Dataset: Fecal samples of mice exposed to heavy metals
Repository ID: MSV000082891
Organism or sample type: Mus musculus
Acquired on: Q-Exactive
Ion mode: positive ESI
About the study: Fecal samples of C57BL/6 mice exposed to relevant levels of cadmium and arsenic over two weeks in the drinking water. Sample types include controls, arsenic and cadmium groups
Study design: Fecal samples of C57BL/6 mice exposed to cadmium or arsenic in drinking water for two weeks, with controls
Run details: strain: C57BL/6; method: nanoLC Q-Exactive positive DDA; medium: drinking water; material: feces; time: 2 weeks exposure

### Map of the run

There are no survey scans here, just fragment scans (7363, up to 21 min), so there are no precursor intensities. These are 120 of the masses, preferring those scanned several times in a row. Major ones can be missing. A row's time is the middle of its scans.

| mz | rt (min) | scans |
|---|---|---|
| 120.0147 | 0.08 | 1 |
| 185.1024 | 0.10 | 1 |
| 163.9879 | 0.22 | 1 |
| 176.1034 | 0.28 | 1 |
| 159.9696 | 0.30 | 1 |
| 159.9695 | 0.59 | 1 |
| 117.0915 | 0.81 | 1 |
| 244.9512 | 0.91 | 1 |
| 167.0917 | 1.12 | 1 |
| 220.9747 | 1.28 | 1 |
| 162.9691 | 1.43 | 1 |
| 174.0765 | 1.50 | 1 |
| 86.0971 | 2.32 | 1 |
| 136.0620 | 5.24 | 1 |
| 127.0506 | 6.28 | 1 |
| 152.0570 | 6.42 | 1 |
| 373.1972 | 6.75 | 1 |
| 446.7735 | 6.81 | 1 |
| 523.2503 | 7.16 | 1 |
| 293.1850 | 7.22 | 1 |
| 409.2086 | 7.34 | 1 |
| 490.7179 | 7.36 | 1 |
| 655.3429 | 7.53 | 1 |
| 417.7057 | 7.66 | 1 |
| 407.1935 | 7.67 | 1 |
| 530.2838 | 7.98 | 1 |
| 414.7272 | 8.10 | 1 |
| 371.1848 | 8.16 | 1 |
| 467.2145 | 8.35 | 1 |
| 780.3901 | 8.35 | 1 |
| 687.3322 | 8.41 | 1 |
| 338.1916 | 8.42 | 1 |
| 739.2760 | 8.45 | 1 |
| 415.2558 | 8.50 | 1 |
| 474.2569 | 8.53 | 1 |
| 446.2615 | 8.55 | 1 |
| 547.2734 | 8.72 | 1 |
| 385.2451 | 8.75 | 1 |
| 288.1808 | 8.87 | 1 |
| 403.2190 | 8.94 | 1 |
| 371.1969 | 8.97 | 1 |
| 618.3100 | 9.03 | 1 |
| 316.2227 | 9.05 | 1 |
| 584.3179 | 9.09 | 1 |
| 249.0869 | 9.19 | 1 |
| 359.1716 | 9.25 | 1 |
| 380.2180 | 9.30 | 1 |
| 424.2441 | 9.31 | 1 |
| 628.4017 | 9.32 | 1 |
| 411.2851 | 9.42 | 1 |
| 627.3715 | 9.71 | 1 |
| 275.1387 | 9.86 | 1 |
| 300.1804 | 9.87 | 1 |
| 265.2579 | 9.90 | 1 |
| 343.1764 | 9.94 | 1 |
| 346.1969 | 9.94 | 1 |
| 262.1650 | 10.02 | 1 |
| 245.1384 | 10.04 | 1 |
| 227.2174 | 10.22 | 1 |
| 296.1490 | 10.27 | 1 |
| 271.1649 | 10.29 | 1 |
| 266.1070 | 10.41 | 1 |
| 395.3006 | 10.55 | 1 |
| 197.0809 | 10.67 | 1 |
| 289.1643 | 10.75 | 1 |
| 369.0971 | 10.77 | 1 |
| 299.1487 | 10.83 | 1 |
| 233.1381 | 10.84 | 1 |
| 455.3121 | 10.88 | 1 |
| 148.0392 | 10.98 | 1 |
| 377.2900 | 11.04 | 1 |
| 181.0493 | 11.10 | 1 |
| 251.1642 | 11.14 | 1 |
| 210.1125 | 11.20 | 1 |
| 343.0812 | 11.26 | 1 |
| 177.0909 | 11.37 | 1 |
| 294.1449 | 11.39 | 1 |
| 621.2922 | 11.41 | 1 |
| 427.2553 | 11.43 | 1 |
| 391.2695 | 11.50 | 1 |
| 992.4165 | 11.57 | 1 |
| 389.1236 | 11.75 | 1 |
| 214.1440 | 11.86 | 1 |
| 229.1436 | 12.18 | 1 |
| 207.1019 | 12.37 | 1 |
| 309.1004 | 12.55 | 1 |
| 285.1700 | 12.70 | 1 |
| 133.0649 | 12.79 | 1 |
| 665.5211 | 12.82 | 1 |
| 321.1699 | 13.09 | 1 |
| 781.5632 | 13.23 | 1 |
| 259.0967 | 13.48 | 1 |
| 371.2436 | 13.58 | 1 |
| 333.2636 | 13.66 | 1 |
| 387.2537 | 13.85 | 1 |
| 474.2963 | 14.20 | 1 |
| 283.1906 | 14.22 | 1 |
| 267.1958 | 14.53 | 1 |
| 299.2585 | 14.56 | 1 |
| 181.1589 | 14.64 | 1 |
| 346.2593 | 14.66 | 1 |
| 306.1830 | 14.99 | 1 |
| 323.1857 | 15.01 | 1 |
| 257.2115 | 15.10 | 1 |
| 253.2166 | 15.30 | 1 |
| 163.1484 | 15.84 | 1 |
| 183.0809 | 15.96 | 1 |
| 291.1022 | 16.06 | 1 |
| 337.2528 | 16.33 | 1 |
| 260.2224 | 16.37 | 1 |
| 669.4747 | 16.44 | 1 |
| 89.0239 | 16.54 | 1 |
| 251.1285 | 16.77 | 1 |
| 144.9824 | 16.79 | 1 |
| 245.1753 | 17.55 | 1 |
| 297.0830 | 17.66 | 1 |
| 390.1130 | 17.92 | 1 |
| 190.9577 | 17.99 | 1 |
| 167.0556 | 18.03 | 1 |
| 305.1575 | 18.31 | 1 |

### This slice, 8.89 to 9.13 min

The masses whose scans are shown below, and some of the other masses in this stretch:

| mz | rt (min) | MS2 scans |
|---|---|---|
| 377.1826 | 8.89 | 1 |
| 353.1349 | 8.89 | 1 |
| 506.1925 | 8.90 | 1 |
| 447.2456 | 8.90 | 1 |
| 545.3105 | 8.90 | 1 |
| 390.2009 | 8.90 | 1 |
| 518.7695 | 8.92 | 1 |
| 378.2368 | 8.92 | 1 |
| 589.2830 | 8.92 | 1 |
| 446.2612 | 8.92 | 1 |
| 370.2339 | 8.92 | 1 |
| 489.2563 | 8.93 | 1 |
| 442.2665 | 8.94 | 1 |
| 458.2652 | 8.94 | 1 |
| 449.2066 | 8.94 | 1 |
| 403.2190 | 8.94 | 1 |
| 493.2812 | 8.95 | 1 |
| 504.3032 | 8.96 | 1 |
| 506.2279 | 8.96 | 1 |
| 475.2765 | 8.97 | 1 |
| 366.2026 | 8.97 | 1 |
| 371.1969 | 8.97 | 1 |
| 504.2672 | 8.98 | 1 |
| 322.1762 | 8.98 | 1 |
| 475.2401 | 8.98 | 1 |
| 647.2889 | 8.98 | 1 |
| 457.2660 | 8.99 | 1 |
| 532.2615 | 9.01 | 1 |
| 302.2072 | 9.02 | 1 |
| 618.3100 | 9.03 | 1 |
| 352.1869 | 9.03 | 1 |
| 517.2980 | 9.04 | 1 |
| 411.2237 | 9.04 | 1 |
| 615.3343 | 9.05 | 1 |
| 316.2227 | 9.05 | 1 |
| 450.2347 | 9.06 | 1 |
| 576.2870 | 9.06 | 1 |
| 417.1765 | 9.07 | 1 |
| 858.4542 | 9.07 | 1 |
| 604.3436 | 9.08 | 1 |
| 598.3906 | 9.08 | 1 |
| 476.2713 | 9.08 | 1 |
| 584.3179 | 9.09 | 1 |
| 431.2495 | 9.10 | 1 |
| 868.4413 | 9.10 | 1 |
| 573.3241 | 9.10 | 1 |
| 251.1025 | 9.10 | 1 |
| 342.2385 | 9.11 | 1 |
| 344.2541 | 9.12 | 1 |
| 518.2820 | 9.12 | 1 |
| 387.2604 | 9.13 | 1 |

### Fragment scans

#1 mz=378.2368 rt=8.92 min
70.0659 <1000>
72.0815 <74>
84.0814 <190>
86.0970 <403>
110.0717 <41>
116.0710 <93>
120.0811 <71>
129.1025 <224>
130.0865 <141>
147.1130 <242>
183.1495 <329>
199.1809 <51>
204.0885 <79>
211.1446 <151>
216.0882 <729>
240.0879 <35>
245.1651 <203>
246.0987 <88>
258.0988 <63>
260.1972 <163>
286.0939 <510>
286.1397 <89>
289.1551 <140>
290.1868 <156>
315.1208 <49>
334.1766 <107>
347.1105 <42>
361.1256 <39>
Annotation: Fragments with one fitting formula: 147.1130 C6H15N2O2+, 120.0811 C8H10N+, 116.0710 C5H10NO2+, 86.0970 C5H12N+, 84.0814 C5H10N+, 72.0815 C4H10N+, 70.0659 C4H8N+. Formula: undetermined. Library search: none.

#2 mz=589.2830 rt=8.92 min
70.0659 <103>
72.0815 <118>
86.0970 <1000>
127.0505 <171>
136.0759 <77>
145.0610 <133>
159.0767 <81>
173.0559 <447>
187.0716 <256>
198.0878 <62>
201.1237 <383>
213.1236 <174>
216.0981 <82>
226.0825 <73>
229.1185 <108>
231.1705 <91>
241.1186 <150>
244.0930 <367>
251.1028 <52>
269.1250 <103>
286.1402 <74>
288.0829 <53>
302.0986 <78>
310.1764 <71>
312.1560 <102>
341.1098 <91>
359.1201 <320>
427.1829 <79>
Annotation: Likely formula C24H40N6O11 ([M+H]+, ion C24H41N6O11+). Likely class: Carboxylic acids and derivatives.
Peak assignments: 427.1829 C18H27N4O8+ (loss of C6H14N2O3); 359.1201 C13H19N4O8+; 312.1560 C14H22N3O5+; 286.1402 C12H20N3O5+; 244.0930 C9H14N3O5+; 241.1186 C11H17N2O4+; 231.1705 C11H23N2O3+; 229.1185 C10H17N2O4+; 226.0825 C9H12N3O4+; 216.0981 C8H14N3O4+; 213.1236 C10H17N2O3+; 201.1237 C9H17N2O3+; 198.0878 C8H12N3O3+; 187.0716 C7H11N2O4+; 173.0559 C6H9N2O4+; 159.0767 C6H11N2O3+; 145.0610 C5H9N2O3+; 136.0759 C8H10NO+; 127.0505 C5H7N2O2+; 86.0970 C5H12N+; 72.0815 C4H10N+; 70.0659 C4H8N+

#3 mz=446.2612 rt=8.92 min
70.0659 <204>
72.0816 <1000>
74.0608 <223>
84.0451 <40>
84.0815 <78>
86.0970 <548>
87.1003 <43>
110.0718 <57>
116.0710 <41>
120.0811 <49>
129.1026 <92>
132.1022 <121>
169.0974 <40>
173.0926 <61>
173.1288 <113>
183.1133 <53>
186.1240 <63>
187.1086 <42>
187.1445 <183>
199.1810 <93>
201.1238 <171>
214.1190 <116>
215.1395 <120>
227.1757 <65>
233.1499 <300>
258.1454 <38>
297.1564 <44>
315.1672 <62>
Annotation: Likely formula C19H35N5O7 ([M+H]+, ion C19H36N5O7+).
Peak assignments: 315.1672 C13H23N4O5+ (loss of C6H13NO2); 297.1564 C13H21N4O4+ (loss of C6H15NO3); 233.1499 C10H21N2O4+; 227.1757 C12H23N2O2+; 215.1395 C10H19N2O3+; 214.1190 C9H16N3O3+; 201.1238 C9H17N2O3+; 199.1810 C11H23N2O+; 187.1445 C9H19N2O2+; 187.1086 C8H15N2O3+; 186.1240 C8H16N3O2+; 183.1133 C9H15N2O2+; 173.1288 C8H17N2O2+; 173.0926 C7H13N2O3+; 132.1022 C6H14NO2+; 129.1026 C6H13N2O+; 120.0811 C8H10N+; 116.0710 C5H10NO2+; 110.0718 C5H8N3+; 86.0970 C5H12N+; 84.0815 C5H10N+; 74.0608 C3H8NO+; 72.0816 C4H10N+; 70.0659 C4H8N+

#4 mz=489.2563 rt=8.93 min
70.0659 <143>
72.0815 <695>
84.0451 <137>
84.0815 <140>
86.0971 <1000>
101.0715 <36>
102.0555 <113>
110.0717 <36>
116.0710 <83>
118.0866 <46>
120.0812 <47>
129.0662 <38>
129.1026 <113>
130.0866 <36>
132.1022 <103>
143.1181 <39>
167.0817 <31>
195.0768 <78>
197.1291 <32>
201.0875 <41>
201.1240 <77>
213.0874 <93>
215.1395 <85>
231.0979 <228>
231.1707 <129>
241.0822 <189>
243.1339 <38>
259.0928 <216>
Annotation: The ion is C21H37N4O9+. Likely class: Polypeptides.
Peak assignments: 259.0928 C10H15N2O6+; 241.0822 C10H13N2O5+; 231.1707 C11H23N2O3+; 231.0979 C9H15N2O5+; 215.1395 C10H19N2O3+; 213.0874 C9H13N2O4+; 201.1240 C9H17N2O3+; 201.0875 C8H13N2O4+; 195.0768 C9H11N2O3+; 132.1022 C6H14NO2+; 129.1026 C6H13N2O+; 120.0812 C8H10N+; 118.0866 C5H12NO2+; 116.0710 C5H10NO2+; 102.0555 C4H8NO2+; 86.0971 C5H12N+; 84.0815 C5H10N+; 84.0451 C4H6NO+; 72.0815 C4H10N+; 70.0659 C4H8N+

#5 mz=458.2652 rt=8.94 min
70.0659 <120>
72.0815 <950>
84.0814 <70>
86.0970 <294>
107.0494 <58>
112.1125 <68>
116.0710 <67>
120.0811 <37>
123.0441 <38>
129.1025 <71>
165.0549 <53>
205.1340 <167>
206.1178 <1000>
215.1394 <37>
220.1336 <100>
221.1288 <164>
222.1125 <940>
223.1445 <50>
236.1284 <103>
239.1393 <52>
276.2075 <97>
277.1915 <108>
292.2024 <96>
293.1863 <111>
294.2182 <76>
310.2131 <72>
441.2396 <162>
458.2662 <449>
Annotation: Likely formula C25H35N3O5 ([M+H]+, ion C25H36N3O5+). Likely class: Phenols.
Chance of each structure for C25H35N3O5 [M+H]+: NCCCCN(CCCNC(=O)CCc1ccc(O)cc1)C(=O)CCc1ccc(O)c(O)c1 (in silico) 0.10; NCCCCN(CCCNC(=O)CCc1ccc(O)c(O)c1)C(=O)CCc1ccc(O)cc1 (in silico) 0.06; not listed 0.84
Peak assignments: 458.2662 precursor; 441.2396 C25H33N2O5+ (loss of NH3); 310.2131 C16H28N3O3+ (loss of C9H8O2); 294.2182 C16H28N3O2+ (loss of C9H8O3); 293.1863 C16H25N2O3+ (loss of C9H11NO2); 292.2024 C16H26N3O2+ (loss of C9H10O3); 277.1915 C16H25N2O2+ (loss of C9H11NO3); 276.2075 C16H26N3O+ (loss of C9H10O4); 239.1393 C12H19N2O3+; 236.1284 C13H18NO3+; 223.1445 C12H19N2O2+; 222.1125 C12H16NO3+; 221.1288 C12H17N2O2+; 220.1336 C13H18NO2+; 206.1178 C12H16NO2+; 205.1340 C12H17N2O+; 165.0549 C9H9O3+; 129.1025 C6H13N2O+; 116.0710 C5H10NO2+; 112.1125 C7H14N+; 107.0494 C7H7O+; 86.0970 C5H12N+; 84.0814 C5H10N+; 72.0815 C4H10N+; 70.0659 C4H8N+

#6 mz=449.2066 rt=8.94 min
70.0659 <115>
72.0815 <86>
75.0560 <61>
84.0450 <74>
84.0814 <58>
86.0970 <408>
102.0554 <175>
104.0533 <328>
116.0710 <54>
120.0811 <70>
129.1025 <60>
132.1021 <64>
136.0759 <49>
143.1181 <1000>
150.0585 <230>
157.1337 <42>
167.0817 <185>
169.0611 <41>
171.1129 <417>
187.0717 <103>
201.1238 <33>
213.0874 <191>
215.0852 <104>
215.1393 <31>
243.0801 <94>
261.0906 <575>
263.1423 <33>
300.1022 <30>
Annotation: Likely formula C18H32N4O7S ([M+H]+, ion C18H33N4O7S+). Likely class: Polypeptides.
Chance of each structure for C18H32N4O7S [M+H]+: CCC(C)C(NC(=O)CN)C(=O)NC(CCC(=O)O)C(=O)NC(CCSC)C(=O)O (in silico) 0.14; not listed 0.86
Peak assignments: 261.0906 C10H17N2O4S+ (loss of C8H16N2O3); 215.0852 C9H15N2O2S+; 213.0874 C9H13N2O4+; 187.0717 C7H11N2O4+; 171.1129 C8H15N2O2+; 169.0611 C7H9N2O3+; 167.0817 C8H11N2O2+; 157.1337 C8H17N2O+; 150.0585 C5H12NO2S+; 143.1181 C7H15N2O+; 136.0759 C8H10NO+; 132.1021 C6H14NO2+; 129.1025 C6H13N2O+; 120.0811 C8H10N+; 116.0710 C5H10NO2+; 104.0533 C4H10NS+; 102.0554 C4H8NO2+; 86.0970 C5H12N+; 84.0814 C5H10N+; 84.0450 C4H6NO+; 75.0560 C2H7N2O+; 72.0815 C4H10N+; 70.0659 C4H8N+

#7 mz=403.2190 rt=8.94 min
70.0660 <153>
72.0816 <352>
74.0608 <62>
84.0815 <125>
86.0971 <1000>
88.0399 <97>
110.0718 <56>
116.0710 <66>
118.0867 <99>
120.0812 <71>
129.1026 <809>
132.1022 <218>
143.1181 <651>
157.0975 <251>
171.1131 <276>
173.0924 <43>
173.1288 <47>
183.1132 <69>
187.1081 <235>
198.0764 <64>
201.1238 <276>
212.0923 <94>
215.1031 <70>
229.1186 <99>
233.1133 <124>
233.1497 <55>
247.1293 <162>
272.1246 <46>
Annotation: Likely formula C17H30N4O7 ([M+H]+, ion C17H31N4O7+).
Peak assignments: 272.1246 C11H18N3O5+ (loss of C6H13NO2); 247.1293 C10H19N2O5+ (loss of C7H12N2O2); 233.1497 C10H21N2O4+ (loss of C7H10N2O3); 233.1133 C9H17N2O5+ (loss of C8H14N2O2); 229.1186 C10H17N2O4+ (loss of C7H14N2O3); 215.1031 C9H15N2O4+ (loss of C8H16N2O3); 212.0923 C10H14NO4+ (loss of C7H17N3O3); 201.1238 C9H17N2O3+; 198.0764 C9H12NO4+; 187.1081 C8H15N2O3+; 183.1132 C9H15N2O2+; 173.1288 C8H17N2O2+; 173.0924 C7H13N2O3+; 171.1131 C8H15N2O2+; 157.0975 C7H13N2O2+; 143.1181 C7H15N2O+; 132.1022 C6H14NO2+; 129.1026 C6H13N2O+; 120.0812 C8H10N+; 118.0867 C5H12NO2+; 116.0710 C5H10NO2+; 110.0718 C5H8N3+; 88.0399 C3H6NO2+; 86.0971 C5H12N+; 84.0815 C5H10N+; 74.0608 C3H8NO+; 72.0816 C4H10N+; 70.0660 C4H8N+

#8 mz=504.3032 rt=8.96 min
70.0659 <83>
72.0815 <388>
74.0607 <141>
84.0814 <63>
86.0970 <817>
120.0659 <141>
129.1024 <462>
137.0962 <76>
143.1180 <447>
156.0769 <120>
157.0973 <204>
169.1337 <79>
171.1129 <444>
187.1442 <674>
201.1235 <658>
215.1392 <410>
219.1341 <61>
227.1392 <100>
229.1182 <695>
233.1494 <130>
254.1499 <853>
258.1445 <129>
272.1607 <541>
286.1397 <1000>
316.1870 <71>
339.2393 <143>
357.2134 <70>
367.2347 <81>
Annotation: Likely formula C22H41N5O8 ([M+H]+, ion C22H42N5O8+).
Peak assignments: 357.2134 C16H29N4O5+ (loss of C6H13NO3); 316.1870 C14H26N3O5+ (loss of C8H16N2O3); 286.1397 C12H20N3O5+; 272.1607 C12H22N3O4+; 254.1499 C12H20N3O3+; 227.1392 C11H19N2O3+; 219.1341 C9H19N2O4+; 215.1392 C10H19N2O3+; 201.1235 C9H17N2O3+; 187.1442 C9H19N2O2+; 171.1129 C8H15N2O2+; 169.1337 C9H17N2O+; 157.0973 C7H13N2O2+; 156.0769 C6H10N3O2+; 143.1180 C7H15N2O+; 137.0962 C9H13O+; 129.1024 C6H13N2O+; 120.0659 C4H10NO3+; 86.0970 C5H12N+; 84.0814 C5H10N+; 74.0607 C3H8NO+; 72.0815 C4H10N+; 70.0659 C4H8N+

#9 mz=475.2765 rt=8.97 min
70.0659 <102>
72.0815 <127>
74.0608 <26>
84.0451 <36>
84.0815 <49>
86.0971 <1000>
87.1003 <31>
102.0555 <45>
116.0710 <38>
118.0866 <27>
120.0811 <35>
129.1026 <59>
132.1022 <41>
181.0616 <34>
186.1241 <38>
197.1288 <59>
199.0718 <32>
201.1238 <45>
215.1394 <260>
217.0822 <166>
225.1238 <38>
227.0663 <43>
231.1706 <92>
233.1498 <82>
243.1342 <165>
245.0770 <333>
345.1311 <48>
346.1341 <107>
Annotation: Likely formula C21H38N4O8 ([M+H]+, ion C21H39N4O8+).
Peak assignments: 345.1311 C14H21N2O8+ (loss of C7H18N2); 245.0770 C9H13N2O6+; 243.1342 C11H19N2O4+; 233.1498 C10H21N2O4+; 231.1706 C11H23N2O3+; 227.0663 C9H11N2O5+; 217.0822 C8H13N2O5+; 215.1394 C10H19N2O3+; 201.1238 C9H17N2O3+; 197.1288 C10H17N2O2+; 132.1022 C6H14NO2+; 129.1026 C6H13N2O+; 102.0555 C4H8NO2+; 86.0971 C5H12N+; 84.0815 C5H10N+; 72.0815 C4H10N+; 70.0659 C4H8N+

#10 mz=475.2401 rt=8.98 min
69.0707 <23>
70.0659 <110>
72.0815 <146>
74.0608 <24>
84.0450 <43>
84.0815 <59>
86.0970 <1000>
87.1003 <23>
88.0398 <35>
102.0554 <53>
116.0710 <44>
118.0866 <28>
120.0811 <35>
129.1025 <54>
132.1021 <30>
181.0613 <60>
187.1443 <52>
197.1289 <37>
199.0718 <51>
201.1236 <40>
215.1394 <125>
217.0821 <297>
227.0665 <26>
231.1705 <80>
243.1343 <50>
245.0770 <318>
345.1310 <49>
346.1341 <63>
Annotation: Likely formula C20H34N4O9 ([M+H]+, ion C20H35N4O9+). Likely class: Polypeptides.
Peak assignments: 345.1310 C14H21N2O8+ (loss of C6H14N2O); 245.0770 C9H13N2O6+; 243.1343 C11H19N2O4+; 231.1705 C11H23N2O3+; 217.0821 C8H13N2O5+; 215.1394 C10H19N2O3+; 201.1236 C9H17N2O3+; 199.0718 C8H11N2O4+; 187.1443 C9H19N2O2+; 181.0613 C8H9N2O3+; 129.1025 C6H13N2O+; 116.0710 C5H10NO2+; 102.0554 C4H8NO2+; 86.0970 C5H12N+; 84.0815 C5H10N+; 84.0450 C4H6NO+; 72.0815 C4H10N+; 70.0659 C4H8N+

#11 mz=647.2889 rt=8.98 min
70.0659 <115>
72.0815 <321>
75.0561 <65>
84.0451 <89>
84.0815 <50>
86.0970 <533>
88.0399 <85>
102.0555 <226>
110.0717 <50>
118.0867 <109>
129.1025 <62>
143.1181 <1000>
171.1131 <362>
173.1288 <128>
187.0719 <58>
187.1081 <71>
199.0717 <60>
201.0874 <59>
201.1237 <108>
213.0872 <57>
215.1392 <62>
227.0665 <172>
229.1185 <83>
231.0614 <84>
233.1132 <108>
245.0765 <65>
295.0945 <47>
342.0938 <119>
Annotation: Fragments with one fitting formula: 118.0867 C5H12NO2+, 102.0555 C4H8NO2+, 88.0399 C3H6NO2+, 86.0970 C5H12N+, 84.0815 C5H10N+, 84.0451 C4H6NO+, 75.0561 C2H7N2O+, 72.0815 C4H10N+, 70.0659 C4H8N+. Formula: undetermined. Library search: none.

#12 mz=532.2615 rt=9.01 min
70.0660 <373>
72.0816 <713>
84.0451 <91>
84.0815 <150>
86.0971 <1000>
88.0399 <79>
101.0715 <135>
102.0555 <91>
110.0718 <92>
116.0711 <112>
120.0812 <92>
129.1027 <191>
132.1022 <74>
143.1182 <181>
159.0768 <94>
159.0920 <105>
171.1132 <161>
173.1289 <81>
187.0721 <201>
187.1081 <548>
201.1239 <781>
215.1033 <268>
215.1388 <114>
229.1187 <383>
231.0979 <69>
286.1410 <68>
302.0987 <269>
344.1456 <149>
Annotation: Likely formula C22H37N5O10 ([M+H]+, ion C22H38N5O10+). This scan alone may not settle the call.
Peak assignments: 344.1456 C14H22N3O7+ (loss of C8H16N2O3); 302.0987 C11H16N3O7+; 286.1410 C12H20N3O5+; 231.0979 C9H15N2O5+; 229.1187 C10H17N2O4+; 215.1033 C9H15N2O4+; 201.1239 C9H17N2O3+; 187.1081 C8H15N2O3+; 187.0721 C7H11N2O4+; 173.1289 C8H17N2O2+; 171.1132 C8H15N2O2+; 159.0920 C10H11N2+; 159.0768 C6H11N2O3+; 143.1182 C7H15N2O+; 132.1022 C6H14NO2+; 129.1027 C6H13N2O+; 120.0812 C8H10N+; 116.0711 C5H10NO2+; 110.0718 C5H8N3+; 102.0555 C4H8NO2+; 101.0715 C4H9N2O+; 88.0399 C3H6NO2+; 86.0971 C5H12N+; 84.0815 C5H10N+; 84.0451 C4H6NO+; 72.0816 C4H10N+; 70.0660 C4H8N+

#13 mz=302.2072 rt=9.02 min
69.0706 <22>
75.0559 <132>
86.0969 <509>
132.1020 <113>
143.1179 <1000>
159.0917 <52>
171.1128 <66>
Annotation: Likely formula C14H27N3O4 ([M+H]+, ion C14H28N3O4+).
Chance of each structure for C14H27N3O4 [M+H]+: Gly-Ile-Ile, CCC(C)C(NC(=O)C(NC(=O)CN)C(C)CC)C(=O)O 0.17; Gly-Leu-Ile, CCC(C)C(NC(=O)C(CC(C)C)NC(=O)CN)C(=O)O 0.05; Gly-Ile-Leu, CCC(C)C(NC(=O)CN)C(=O)NC(CC(C)C)C(=O)O 0.04; not listed 0.74
Peak assignments: 171.1128 C8H15N2O2+ (loss of C6H13NO2); 159.0917 C10H11N2+; 143.1179 C7H15N2O+ (loss of C7H13NO3); 132.1020 C6H14NO2+ (loss of C8H14N2O2); 86.0969 C5H12N+; 75.0559 C2H7N2O+

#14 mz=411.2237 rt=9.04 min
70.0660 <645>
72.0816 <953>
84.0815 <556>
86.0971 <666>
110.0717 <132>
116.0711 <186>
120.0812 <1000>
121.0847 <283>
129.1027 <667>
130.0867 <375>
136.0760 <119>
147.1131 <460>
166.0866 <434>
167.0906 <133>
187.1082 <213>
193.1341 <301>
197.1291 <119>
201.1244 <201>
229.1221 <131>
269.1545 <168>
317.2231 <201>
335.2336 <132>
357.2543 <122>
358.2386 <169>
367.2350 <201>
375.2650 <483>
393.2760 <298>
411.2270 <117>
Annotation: Tentative composition C19H31N4O6+. Another ion of the same compound would help confirm this.
Peak assignments: 411.2270 precursor; 367.2350 C18H31N4O4+ (loss of CO2); 229.1221 C13H15N3O+•; 201.1244 C9H17N2O3+; 197.1291 C10H17N2O2+; 193.1341 C11H17N2O+; 187.1082 C8H15N2O3+; 166.0866 C9H12NO2+; 147.1131 C6H15N2O2+; 136.0760 C8H10NO+; 130.0867 C6H12NO2+; 129.1027 C6H13N2O+; 120.0812 C8H10N+; 116.0711 C5H10NO2+; 110.0717 C5H8N3+; 86.0971 C5H12N+; 84.0815 C5H10N+; 72.0816 C4H10N+; 70.0660 C4H8N+

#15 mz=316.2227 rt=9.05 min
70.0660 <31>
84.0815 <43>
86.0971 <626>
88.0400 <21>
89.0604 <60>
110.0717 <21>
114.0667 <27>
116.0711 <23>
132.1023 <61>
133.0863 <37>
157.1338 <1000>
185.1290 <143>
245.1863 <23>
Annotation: Likely formula C15H29N3O4 ([M+H]+, ion C15H30N3O4+).
Chance of each structure for C15H29N3O4 [M+H]+: Ala-Ile-Ile, CCC(C)C(NC(=O)C(NC(=O)C(C)N)C(C)CC)C(=O)O 0.08; Ala-Ile-Leu, CCC(C)C(NC(=O)C(C)N)C(=O)NC(CC(C)C)C(=O)O 0.06; Ala-Leu-Ile, CCC(C)C(NC(=O)C(CC(C)C)NC(=O)C(C)N)C(=O)O 0.05; Ala-Leu-Leu, CC(C)CC(NC(=O)C(CC(C)C)NC(=O)C(C)N)C(=O)O 0.03; not listed 0.78
Peak assignments: 185.1290 C9H17N2O2+ (loss of C6H13NO2); 157.1338 C8H17N2O+ (loss of C7H13NO3); 132.1023 C6H14NO2+ (loss of C9H16N2O2); 86.0971 C5H12N+; 84.0815 C5H10N+

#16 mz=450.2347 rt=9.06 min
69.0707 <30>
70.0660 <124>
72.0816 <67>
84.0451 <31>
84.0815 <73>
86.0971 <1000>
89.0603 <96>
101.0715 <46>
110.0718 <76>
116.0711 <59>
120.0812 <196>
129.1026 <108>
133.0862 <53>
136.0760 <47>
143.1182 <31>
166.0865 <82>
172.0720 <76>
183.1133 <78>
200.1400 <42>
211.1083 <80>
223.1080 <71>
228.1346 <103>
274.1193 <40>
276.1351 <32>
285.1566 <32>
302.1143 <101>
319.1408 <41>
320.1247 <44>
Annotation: Likely formula C21H31N5O6 ([M+H]+, ion C21H32N5O6+). Likely class: Polypeptides.
Chance of each structure for C21H31N5O6 [M+H]+: CCC(C)C(N)C(=O)NC(CC(N)=O)C(=O)NCC(=O)NC(Cc1ccccc1)C(=O)O (in silico) 0.17; not listed 0.83
Peak assignments: 320.1247 C15H18N3O5+ (loss of C6H14N2O); 319.1408 C15H19N4O4+ (loss of C6H13NO2); 302.1143 C15H16N3O4+ (loss of C6H16N2O2); 228.1346 C10H18N3O3+; 223.1080 C11H15N2O3+; 211.1083 C10H15N2O3+; 200.1400 C9H18N3O2+; 183.1133 C9H15N2O2+; 172.0720 C6H10N3O3+; 166.0865 C9H12NO2+; 136.0760 C8H10NO+; 129.1026 C6H13N2O+; 120.0812 C8H10N+; 116.0711 C5H10NO2+; 110.0718 C5H8N3+; 101.0715 C4H9N2O+; 86.0971 C5H12N+; 84.0815 C5H10N+; 72.0816 C4H10N+; 70.0660 C4H8N+

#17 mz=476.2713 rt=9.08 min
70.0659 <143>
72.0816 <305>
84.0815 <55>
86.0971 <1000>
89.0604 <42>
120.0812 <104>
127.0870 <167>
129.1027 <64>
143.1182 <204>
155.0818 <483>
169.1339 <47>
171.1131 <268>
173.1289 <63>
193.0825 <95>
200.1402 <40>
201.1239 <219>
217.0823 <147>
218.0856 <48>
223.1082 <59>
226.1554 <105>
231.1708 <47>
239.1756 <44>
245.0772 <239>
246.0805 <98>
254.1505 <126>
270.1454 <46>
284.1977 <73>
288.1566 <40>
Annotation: Fragments with one fitting formula: 120.0812 C8H10N+, 86.0971 C5H12N+, 84.0815 C5H10N+, 72.0816 C4H10N+, 70.0659 C4H8N+. Formula: undetermined. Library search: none.

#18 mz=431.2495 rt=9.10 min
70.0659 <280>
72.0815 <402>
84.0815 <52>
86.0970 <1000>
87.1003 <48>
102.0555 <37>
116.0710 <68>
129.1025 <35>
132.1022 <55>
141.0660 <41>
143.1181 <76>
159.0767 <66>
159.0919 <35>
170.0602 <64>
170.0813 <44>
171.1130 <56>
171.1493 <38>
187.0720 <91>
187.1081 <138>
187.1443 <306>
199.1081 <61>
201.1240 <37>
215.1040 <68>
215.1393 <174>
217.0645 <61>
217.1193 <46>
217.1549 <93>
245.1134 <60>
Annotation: Likely formula C19H34N4O7 ([M+H]+, ion C19H35N4O7+).
Peak assignments: 245.1134 C10H17N2O5+ (loss of C9H18N2O2); 217.1549 C10H21N2O3+; 217.1193 C9H17N2O4+; 215.1393 C10H19N2O3+; 215.1040 C9H15N2O4+; 199.1081 C9H15N2O3+; 187.1443 C9H19N2O2+; 187.1081 C8H15N2O3+; 187.0720 C7H11N2O4+; 171.1130 C8H15N2O2+; 170.0813 C8H12NO3+; 170.0602 C11H8NO+; 159.0767 C6H11N2O3+; 143.1181 C7H15N2O+; 141.0660 C6H9N2O2+; 132.1022 C6H14NO2+; 116.0710 C5H10NO2+; 86.0970 C5H12N+; 84.0815 C5H10N+; 72.0815 C4H10N+; 70.0659 C4H8N+

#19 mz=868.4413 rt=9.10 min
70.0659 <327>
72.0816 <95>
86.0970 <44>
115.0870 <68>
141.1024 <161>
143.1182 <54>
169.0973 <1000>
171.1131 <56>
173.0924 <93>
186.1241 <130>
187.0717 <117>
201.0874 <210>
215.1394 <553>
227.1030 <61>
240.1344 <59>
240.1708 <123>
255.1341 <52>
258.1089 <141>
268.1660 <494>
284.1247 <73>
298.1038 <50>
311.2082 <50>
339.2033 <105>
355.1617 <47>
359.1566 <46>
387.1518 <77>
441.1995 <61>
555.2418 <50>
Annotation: Fragments with one fitting formula: 173.0924 C7H13N2O3+, 115.0870 C5H11N2O+, 72.0816 C4H10N+, 70.0659 C4H8N+. Formula: undetermined. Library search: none.

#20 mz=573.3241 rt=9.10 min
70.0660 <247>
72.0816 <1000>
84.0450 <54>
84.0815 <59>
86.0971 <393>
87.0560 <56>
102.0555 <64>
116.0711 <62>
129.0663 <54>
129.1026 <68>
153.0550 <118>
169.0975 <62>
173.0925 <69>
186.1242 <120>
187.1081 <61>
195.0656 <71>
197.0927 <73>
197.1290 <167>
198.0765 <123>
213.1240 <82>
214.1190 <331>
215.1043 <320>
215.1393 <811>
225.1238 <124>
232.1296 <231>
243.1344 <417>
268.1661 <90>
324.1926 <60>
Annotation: Fragments with one fitting formula: 173.0925 C7H13N2O3+, 129.0663 C5H9N2O2+, 116.0711 C5H10NO2+, 102.0555 C4H8NO2+, 87.0560 C3H7N2O+, 86.0971 C5H12N+, 84.0815 C5H10N+, 84.0450 C4H6NO+, 72.0816 C4H10N+, 70.0660 C4H8N+. Candidate ion formulas, none certain: C25H45N6O9+, score 0.09. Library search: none.

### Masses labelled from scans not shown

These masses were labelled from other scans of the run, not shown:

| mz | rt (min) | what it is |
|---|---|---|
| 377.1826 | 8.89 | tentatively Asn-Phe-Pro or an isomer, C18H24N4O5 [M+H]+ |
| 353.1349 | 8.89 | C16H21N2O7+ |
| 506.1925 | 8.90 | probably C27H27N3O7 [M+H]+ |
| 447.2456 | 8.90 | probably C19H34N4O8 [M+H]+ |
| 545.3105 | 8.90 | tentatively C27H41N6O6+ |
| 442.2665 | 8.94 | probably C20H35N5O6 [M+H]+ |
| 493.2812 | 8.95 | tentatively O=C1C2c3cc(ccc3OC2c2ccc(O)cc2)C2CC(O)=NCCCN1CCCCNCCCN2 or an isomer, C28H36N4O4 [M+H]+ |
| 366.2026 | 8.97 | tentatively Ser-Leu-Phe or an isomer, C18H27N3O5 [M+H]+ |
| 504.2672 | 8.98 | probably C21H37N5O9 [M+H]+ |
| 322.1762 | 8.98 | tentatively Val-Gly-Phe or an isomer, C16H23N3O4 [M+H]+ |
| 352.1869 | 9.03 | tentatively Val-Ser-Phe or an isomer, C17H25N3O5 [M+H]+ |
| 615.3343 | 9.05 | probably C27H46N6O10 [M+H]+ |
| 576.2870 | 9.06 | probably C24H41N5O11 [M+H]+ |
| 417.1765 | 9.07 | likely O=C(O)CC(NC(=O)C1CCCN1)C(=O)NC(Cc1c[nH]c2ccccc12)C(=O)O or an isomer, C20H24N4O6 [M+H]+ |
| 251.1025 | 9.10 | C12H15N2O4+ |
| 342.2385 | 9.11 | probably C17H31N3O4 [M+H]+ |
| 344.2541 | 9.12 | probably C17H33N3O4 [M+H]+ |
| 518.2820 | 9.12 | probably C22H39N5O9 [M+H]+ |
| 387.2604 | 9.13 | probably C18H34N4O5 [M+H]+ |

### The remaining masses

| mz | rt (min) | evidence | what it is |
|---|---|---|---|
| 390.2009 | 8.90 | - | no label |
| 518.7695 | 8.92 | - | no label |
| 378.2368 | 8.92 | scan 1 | no label |
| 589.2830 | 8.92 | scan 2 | probably C24H40N6O11 [M+H]+ |
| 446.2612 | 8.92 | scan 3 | probably C19H35N5O7 [M+H]+ |
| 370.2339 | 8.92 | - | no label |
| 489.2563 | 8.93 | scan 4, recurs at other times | C21H37N4O9+ (perhaps background, or a peak's tail) |
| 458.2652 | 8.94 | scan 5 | probably C25H35N3O5 [M+H]+ |
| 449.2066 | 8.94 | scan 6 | probably C18H32N4O7S [M+H]+ |
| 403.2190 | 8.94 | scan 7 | probably C17H30N4O7 [M+H]+ |
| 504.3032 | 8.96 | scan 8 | probably C22H41N5O8 [M+H]+ |
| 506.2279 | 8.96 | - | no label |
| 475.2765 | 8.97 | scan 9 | probably C21H38N4O8 [M+H]+ |
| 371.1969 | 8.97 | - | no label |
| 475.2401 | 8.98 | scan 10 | probably C20H34N4O9 [M+H]+ |
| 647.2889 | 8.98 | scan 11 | no label |
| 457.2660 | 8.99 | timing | probably [M+H-H2O]+ of the molecule that gives 475.2765 (C21H38N4O8) |
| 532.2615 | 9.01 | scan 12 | probably C22H37N5O10 [M+H]+ |
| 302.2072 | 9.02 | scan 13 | probably C14H27N3O4 [M+H]+ |
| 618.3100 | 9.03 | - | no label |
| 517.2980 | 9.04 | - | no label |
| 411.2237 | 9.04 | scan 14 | tentatively C19H31N4O6+ |
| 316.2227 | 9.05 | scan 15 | probably C15H29N3O4 [M+H]+ |
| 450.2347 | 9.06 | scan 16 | probably C21H31N5O6 [M+H]+ |
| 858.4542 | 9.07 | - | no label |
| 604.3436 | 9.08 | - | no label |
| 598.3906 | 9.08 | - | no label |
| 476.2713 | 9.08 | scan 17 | no label |
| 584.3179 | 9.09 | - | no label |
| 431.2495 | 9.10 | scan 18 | probably C19H34N4O7 [M+H]+ |
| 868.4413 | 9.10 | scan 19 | no label |
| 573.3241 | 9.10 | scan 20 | no label |

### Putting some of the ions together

- At 8.97 min, 2 masses probably come from one molecule, C21H38N4O8: 475.2765 [M+H]+ and 457.2660 [M+H-H2O]+.